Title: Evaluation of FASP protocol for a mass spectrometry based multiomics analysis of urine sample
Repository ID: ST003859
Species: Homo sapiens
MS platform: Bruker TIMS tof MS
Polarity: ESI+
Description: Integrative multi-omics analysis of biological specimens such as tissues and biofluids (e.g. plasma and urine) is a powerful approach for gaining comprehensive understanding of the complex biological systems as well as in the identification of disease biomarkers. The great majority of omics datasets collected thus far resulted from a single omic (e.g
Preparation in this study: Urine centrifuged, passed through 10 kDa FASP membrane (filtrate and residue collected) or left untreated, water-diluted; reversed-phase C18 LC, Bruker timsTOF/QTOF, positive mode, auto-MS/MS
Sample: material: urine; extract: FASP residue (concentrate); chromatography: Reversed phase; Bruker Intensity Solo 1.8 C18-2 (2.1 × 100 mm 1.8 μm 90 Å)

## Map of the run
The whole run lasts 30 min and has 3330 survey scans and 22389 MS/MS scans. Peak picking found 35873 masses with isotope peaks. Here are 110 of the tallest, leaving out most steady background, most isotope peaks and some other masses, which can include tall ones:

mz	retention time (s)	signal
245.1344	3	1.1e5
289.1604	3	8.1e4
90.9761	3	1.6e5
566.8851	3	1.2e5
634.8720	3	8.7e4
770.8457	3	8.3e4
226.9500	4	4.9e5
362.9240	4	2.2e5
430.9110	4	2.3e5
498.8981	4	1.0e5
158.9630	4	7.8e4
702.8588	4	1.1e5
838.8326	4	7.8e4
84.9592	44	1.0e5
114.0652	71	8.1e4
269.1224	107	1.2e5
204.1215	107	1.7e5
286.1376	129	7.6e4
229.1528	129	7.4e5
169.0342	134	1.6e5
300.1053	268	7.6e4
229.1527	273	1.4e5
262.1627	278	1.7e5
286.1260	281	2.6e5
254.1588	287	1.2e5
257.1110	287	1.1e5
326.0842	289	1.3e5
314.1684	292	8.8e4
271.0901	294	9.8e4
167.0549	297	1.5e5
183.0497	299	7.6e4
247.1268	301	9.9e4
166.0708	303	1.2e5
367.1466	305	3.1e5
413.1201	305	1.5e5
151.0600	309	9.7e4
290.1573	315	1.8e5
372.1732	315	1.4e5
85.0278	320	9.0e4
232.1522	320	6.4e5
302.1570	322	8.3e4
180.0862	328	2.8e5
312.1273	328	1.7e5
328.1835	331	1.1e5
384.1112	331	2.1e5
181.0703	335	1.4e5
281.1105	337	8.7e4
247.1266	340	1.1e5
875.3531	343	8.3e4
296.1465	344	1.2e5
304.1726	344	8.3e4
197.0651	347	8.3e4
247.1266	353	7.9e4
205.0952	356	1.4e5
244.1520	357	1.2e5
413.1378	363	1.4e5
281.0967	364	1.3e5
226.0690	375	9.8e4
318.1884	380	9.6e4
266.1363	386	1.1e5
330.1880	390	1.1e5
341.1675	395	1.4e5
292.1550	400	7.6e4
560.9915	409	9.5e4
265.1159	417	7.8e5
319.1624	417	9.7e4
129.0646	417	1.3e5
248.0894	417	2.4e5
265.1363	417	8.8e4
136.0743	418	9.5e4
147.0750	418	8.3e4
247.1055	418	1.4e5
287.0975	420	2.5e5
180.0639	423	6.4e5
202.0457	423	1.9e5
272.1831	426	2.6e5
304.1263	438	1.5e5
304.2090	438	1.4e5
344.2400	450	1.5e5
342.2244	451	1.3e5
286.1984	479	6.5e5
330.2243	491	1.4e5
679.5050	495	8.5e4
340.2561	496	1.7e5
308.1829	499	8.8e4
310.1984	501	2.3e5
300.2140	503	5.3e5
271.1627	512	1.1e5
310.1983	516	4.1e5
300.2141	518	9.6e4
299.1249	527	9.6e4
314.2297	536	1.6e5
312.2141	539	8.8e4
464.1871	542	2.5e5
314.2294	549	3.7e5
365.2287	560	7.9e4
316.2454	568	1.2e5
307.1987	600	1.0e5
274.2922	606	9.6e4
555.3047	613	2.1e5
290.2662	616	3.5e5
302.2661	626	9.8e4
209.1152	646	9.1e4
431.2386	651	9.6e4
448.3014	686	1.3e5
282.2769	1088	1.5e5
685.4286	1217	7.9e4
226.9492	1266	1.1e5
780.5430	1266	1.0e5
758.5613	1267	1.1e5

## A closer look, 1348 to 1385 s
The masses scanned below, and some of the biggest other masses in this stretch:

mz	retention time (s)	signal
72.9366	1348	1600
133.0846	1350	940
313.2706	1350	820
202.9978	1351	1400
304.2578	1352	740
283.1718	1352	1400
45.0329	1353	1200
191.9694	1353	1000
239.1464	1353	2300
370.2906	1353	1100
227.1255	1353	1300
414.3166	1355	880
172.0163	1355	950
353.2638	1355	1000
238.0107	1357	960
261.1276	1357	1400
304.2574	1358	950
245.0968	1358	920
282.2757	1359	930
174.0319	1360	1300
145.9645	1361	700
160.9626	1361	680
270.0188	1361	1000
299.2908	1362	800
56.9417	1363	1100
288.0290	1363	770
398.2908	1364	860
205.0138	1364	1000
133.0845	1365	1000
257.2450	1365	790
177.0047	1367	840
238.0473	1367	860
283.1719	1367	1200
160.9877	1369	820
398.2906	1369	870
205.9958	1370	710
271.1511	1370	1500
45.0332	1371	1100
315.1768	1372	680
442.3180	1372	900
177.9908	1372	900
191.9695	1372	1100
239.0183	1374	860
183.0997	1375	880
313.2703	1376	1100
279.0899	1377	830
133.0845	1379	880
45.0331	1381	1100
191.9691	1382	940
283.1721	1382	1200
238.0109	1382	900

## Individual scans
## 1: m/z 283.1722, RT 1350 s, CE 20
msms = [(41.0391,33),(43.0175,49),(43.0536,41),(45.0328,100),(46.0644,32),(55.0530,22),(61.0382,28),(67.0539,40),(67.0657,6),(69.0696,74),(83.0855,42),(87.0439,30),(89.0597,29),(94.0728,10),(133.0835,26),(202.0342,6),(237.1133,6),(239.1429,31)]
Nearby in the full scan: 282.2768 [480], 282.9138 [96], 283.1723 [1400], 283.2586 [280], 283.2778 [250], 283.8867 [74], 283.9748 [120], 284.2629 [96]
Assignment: [M+H]+ of C12H26O7; best candidate, uncertain: Hexaethylene glycol, OCCOCCOCCOCCOCCOCCO. This spectrum alone may not be enough to confirm it.
Peak formulas, by exact mass:
m/z 41.0391 C3H5+
m/z 43.0175 C2H3O+
m/z 43.0536 C3H7+
m/z 45.0328 C2H5O+
m/z 55.0530 C4H7+
m/z 67.0539 C5H7+
m/z 69.0696 C5H9+
m/z 83.0855 C6H11+
m/z 87.0439 C4H7O2+
m/z 89.0597 C4H9O2+ (C8H18O5 lost)
Candidates for C12H26O7 [M+H]+, with the chance of each:
Hexaethylene glycol, OCCOCCOCCOCCOCCOCCO (0.50)
COCCOCCOCCOCCOCCOCO (0.09)
other (0.41)

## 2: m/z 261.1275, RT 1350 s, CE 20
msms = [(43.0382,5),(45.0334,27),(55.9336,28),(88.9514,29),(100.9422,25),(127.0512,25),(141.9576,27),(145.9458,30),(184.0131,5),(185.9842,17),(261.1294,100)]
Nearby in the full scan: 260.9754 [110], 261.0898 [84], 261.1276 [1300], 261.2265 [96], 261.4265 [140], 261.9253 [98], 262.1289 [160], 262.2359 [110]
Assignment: Tentative composition C10H22NaO6+. This ion alone may not settle the call.

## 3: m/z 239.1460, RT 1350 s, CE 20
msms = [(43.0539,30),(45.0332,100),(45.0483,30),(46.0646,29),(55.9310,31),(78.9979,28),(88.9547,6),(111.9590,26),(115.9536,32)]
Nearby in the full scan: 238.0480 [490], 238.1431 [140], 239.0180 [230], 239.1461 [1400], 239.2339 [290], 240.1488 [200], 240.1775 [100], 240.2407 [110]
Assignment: Ion formula C10H23O6+; adduct and structure open. A better scan would help confirm this. Much of the strong signal is not assigned to this ion.

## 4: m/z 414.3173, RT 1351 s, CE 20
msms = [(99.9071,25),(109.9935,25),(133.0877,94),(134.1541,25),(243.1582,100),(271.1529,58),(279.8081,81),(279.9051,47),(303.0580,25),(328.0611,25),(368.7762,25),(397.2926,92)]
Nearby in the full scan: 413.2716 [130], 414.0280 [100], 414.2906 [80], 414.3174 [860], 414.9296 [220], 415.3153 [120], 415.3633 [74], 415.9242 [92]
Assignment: Tentative composition C23H44NO5+.
Peak formulas, by exact mass:
m/z 243.1582 C13H23O4+ (C10H21NO lost)
m/z 271.1529 C14H23O5+ (C9H21N lost)
m/z 397.2926 C23H41O5+ (NH3 lost)
Candidates for C23H40O5 [M+NH4]+, with the chance of each:
nonoxynol 4, CCCCCCCCCc1ccc(OCCOCCOCCOCCO)cc1 (0.17)
CC(C)CCCCCCc1ccc(OCCOCCOCCOCCO)cc1 (0.03)
other (0.80)

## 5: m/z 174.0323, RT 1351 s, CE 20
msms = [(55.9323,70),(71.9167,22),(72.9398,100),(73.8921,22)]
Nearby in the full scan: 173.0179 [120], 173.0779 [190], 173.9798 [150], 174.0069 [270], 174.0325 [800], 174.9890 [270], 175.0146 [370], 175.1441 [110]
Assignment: Reads as inorganic or metal-containing ion.

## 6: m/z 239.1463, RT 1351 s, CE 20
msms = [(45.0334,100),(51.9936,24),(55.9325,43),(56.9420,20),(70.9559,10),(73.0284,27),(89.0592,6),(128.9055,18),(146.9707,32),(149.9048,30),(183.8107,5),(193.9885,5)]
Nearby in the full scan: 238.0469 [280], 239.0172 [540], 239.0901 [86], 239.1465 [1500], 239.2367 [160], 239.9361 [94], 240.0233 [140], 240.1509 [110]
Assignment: C10H23O6+; most likely C10H22O6 as [M+H]+. No structure assigned. A better scan would help confirm this.
Peak formulas, by exact mass:
m/z 45.0334 C2H5O+ (C8H18O5 lost)
m/z 51.9936 C3O+•
m/z 73.0284 C3H5O2+
m/z 89.0592 C4H9O2+ (C6H14O4 lost)
Candidates for C10H22O6 [M+H]+, with the chance of each:
pentaethylene glycol, OCCOCCOCCOCCOCCO (0.46)
other (0.54)

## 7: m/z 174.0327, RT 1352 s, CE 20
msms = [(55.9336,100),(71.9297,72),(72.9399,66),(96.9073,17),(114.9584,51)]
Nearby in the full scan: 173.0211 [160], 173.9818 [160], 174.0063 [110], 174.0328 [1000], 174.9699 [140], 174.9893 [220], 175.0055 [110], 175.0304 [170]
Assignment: Reads as inorganic or metal-containing ion.

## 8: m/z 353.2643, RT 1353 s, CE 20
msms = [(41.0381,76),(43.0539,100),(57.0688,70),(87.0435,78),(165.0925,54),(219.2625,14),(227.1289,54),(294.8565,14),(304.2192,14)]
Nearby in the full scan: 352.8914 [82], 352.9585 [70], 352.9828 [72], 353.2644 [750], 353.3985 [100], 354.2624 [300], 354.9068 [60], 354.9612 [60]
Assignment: Tentative composition C21H37O4+. This ion alone may not settle the call.
Peak formulas, by exact mass:
m/z 41.0381 C3H5+
m/z 43.0539 C3H7+
m/z 57.0688 C4H9+
m/z 87.0435 C4H7O2+

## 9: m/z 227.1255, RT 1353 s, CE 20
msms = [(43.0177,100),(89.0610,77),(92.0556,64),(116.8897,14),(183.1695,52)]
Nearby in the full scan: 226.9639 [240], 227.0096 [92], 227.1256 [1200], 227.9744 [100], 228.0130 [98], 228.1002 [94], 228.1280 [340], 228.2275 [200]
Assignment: Tentative composition C12H19O4+.

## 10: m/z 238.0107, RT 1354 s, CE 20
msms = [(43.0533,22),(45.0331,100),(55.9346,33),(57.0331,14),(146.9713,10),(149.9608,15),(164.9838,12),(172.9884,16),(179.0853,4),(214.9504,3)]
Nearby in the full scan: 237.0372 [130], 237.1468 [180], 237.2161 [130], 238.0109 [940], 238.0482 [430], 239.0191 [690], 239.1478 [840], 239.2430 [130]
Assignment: By mass alone: 57.0331 C3H5O+, 45.0331 C2H5O+.

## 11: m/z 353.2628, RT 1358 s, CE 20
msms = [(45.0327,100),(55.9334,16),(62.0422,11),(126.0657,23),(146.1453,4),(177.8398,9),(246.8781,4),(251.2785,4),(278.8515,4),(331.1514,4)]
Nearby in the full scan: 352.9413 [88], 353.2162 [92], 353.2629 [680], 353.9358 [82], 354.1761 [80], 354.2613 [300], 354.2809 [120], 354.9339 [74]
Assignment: By mass alone: 126.0657 C5H8N3O+, 45.0327 C2H5O+. Ranked ion formulas (unconfirmed): C17H33N6O2+, score 0.09.

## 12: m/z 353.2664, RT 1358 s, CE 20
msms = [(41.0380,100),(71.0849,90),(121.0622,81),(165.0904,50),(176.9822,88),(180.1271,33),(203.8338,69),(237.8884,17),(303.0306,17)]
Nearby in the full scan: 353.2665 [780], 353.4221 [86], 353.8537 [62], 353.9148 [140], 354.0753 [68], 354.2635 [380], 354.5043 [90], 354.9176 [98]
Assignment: Tentative composition C21H37O4+. This ion alone may not settle the call. Much of the strong signal is not assigned to this ion.

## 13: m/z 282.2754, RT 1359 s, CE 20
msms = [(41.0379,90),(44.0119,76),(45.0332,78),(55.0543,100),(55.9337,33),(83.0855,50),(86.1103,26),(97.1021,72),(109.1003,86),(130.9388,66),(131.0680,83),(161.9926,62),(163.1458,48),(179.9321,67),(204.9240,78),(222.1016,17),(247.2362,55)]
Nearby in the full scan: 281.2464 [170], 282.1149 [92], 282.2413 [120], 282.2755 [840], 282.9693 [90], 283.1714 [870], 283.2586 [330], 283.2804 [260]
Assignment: Tentative composition C18H36NO+. A better scan would help confirm this.

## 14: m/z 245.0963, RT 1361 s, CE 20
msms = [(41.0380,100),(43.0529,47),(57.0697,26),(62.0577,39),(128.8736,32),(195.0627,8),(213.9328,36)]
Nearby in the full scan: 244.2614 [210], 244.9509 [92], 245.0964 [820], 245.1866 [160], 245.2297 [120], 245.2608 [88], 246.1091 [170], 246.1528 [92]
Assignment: By mass alone: 57.0697 C4H9+, 41.0380 C3H5+.

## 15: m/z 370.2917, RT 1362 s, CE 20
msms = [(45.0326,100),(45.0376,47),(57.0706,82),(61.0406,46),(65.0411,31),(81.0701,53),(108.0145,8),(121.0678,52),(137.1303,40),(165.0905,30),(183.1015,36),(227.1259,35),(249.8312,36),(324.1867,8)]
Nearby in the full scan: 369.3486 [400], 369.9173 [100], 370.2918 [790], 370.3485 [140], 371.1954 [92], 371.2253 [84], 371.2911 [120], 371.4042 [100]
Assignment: Ion formula C21H40NO4+; adduct and structure open.

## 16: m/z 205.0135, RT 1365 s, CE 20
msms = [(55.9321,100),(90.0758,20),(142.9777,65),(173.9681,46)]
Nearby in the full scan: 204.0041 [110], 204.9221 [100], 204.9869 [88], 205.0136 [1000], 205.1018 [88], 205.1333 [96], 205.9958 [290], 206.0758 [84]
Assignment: Reads as inorganic or metal-containing ion.

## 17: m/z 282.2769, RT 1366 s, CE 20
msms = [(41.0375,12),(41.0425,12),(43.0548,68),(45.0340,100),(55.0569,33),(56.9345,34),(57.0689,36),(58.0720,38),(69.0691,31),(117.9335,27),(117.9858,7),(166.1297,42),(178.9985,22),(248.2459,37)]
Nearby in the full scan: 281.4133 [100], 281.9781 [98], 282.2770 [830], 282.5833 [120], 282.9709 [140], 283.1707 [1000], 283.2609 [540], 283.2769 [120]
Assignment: Ion formula C18H36NO+; adduct and structure open. A better scan would help confirm this. The spectrum may be mixed.
Peak formulas, by exact mass:
m/z 41.0375 C3H5+
m/z 43.0548 C3H7+
m/z 45.0340 C2H5O+
m/z 57.0689 C4H9+
m/z 69.0691 C5H9+
Candidates for C18H37NO2 [M+H-H2O]+, with the chance of each:
Palmitoylethanolamide, CCCCCCCCCCCCCCCC(=O)NCCO (0.36)
other (0.64)

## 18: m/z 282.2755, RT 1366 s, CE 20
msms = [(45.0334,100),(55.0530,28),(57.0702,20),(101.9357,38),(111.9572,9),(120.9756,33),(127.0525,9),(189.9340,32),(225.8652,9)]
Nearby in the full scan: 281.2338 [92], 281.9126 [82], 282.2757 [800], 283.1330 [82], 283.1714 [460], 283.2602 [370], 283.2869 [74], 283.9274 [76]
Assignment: Ion formula C18H36NO+; adduct and structure open. A better scan would help confirm this.
Peak formulas, by exact mass:
m/z 45.0334 C2H5O+
m/z 55.0530 C4H7+
m/z 57.0702 C4H9+
Candidates for C18H37NO2 [M+H-H2O]+, with the chance of each:
Palmitoylethanolamide, CCCCCCCCCCCCCCCC(=O)NCCO (0.36)
other (0.64)

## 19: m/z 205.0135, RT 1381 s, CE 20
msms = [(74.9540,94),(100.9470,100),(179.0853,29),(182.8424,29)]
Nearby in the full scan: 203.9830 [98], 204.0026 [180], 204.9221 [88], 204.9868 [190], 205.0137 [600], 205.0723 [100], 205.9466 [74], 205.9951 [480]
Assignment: Reads as inorganic or metal-containing ion.

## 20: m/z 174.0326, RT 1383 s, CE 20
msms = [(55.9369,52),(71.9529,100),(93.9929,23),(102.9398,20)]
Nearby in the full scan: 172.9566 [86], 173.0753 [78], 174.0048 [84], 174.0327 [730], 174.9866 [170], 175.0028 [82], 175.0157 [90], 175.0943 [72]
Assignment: Reads as inorganic or metal-containing ion.

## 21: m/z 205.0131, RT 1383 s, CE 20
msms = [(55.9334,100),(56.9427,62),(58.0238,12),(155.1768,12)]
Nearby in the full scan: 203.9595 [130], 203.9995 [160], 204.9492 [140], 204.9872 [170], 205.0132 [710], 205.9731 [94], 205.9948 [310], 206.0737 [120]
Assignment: Reads as inorganic or metal-containing ion.

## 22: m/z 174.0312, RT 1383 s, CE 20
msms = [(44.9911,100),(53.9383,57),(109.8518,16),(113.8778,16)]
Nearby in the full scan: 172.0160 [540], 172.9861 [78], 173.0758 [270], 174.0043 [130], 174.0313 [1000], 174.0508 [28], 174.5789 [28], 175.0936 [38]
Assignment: Reads as inorganic or metal-containing ion.

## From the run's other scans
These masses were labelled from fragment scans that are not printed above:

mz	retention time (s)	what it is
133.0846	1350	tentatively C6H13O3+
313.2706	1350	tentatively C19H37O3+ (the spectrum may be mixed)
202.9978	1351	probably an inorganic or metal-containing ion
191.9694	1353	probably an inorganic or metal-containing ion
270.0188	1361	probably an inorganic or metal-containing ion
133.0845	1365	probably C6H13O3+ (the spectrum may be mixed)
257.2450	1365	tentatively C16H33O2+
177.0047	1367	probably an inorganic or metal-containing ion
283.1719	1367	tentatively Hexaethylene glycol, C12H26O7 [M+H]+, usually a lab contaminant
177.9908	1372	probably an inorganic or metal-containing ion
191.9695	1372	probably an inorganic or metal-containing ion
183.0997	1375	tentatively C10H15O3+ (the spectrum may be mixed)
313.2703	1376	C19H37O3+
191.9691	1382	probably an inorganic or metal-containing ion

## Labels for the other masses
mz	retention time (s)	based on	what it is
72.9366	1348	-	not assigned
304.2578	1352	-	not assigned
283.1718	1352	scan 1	tentatively Hexaethylene glycol, C12H26O7 [M+H]+, usually a lab contaminant
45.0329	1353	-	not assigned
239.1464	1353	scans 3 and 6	probably C10H22O6 [M+H]+
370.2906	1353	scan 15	probably C21H40NO4+
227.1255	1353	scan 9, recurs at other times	tentatively C12H19O4+ (perhaps background, or a peak's tail)
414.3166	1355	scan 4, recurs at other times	tentatively C23H44NO5+ (perhaps background, or a peak's tail)
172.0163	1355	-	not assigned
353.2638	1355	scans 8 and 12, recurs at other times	tentatively C21H37O4+ (perhaps background, or a peak's tail)
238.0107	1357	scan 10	not assigned
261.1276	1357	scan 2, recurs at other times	tentatively C10H22NaO6+ (perhaps background, or a peak's tail)
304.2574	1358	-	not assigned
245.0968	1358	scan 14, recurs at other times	not assigned (perhaps background, or a peak's tail)
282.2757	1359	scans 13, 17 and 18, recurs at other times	tentatively C18H36NO+ (perhaps background, or a peak's tail)
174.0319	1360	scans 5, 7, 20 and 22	probably an inorganic or metal-containing ion
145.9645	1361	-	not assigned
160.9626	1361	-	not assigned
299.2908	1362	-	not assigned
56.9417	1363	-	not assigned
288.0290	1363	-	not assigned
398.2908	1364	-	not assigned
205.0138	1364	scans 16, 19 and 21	probably an inorganic or metal-containing ion
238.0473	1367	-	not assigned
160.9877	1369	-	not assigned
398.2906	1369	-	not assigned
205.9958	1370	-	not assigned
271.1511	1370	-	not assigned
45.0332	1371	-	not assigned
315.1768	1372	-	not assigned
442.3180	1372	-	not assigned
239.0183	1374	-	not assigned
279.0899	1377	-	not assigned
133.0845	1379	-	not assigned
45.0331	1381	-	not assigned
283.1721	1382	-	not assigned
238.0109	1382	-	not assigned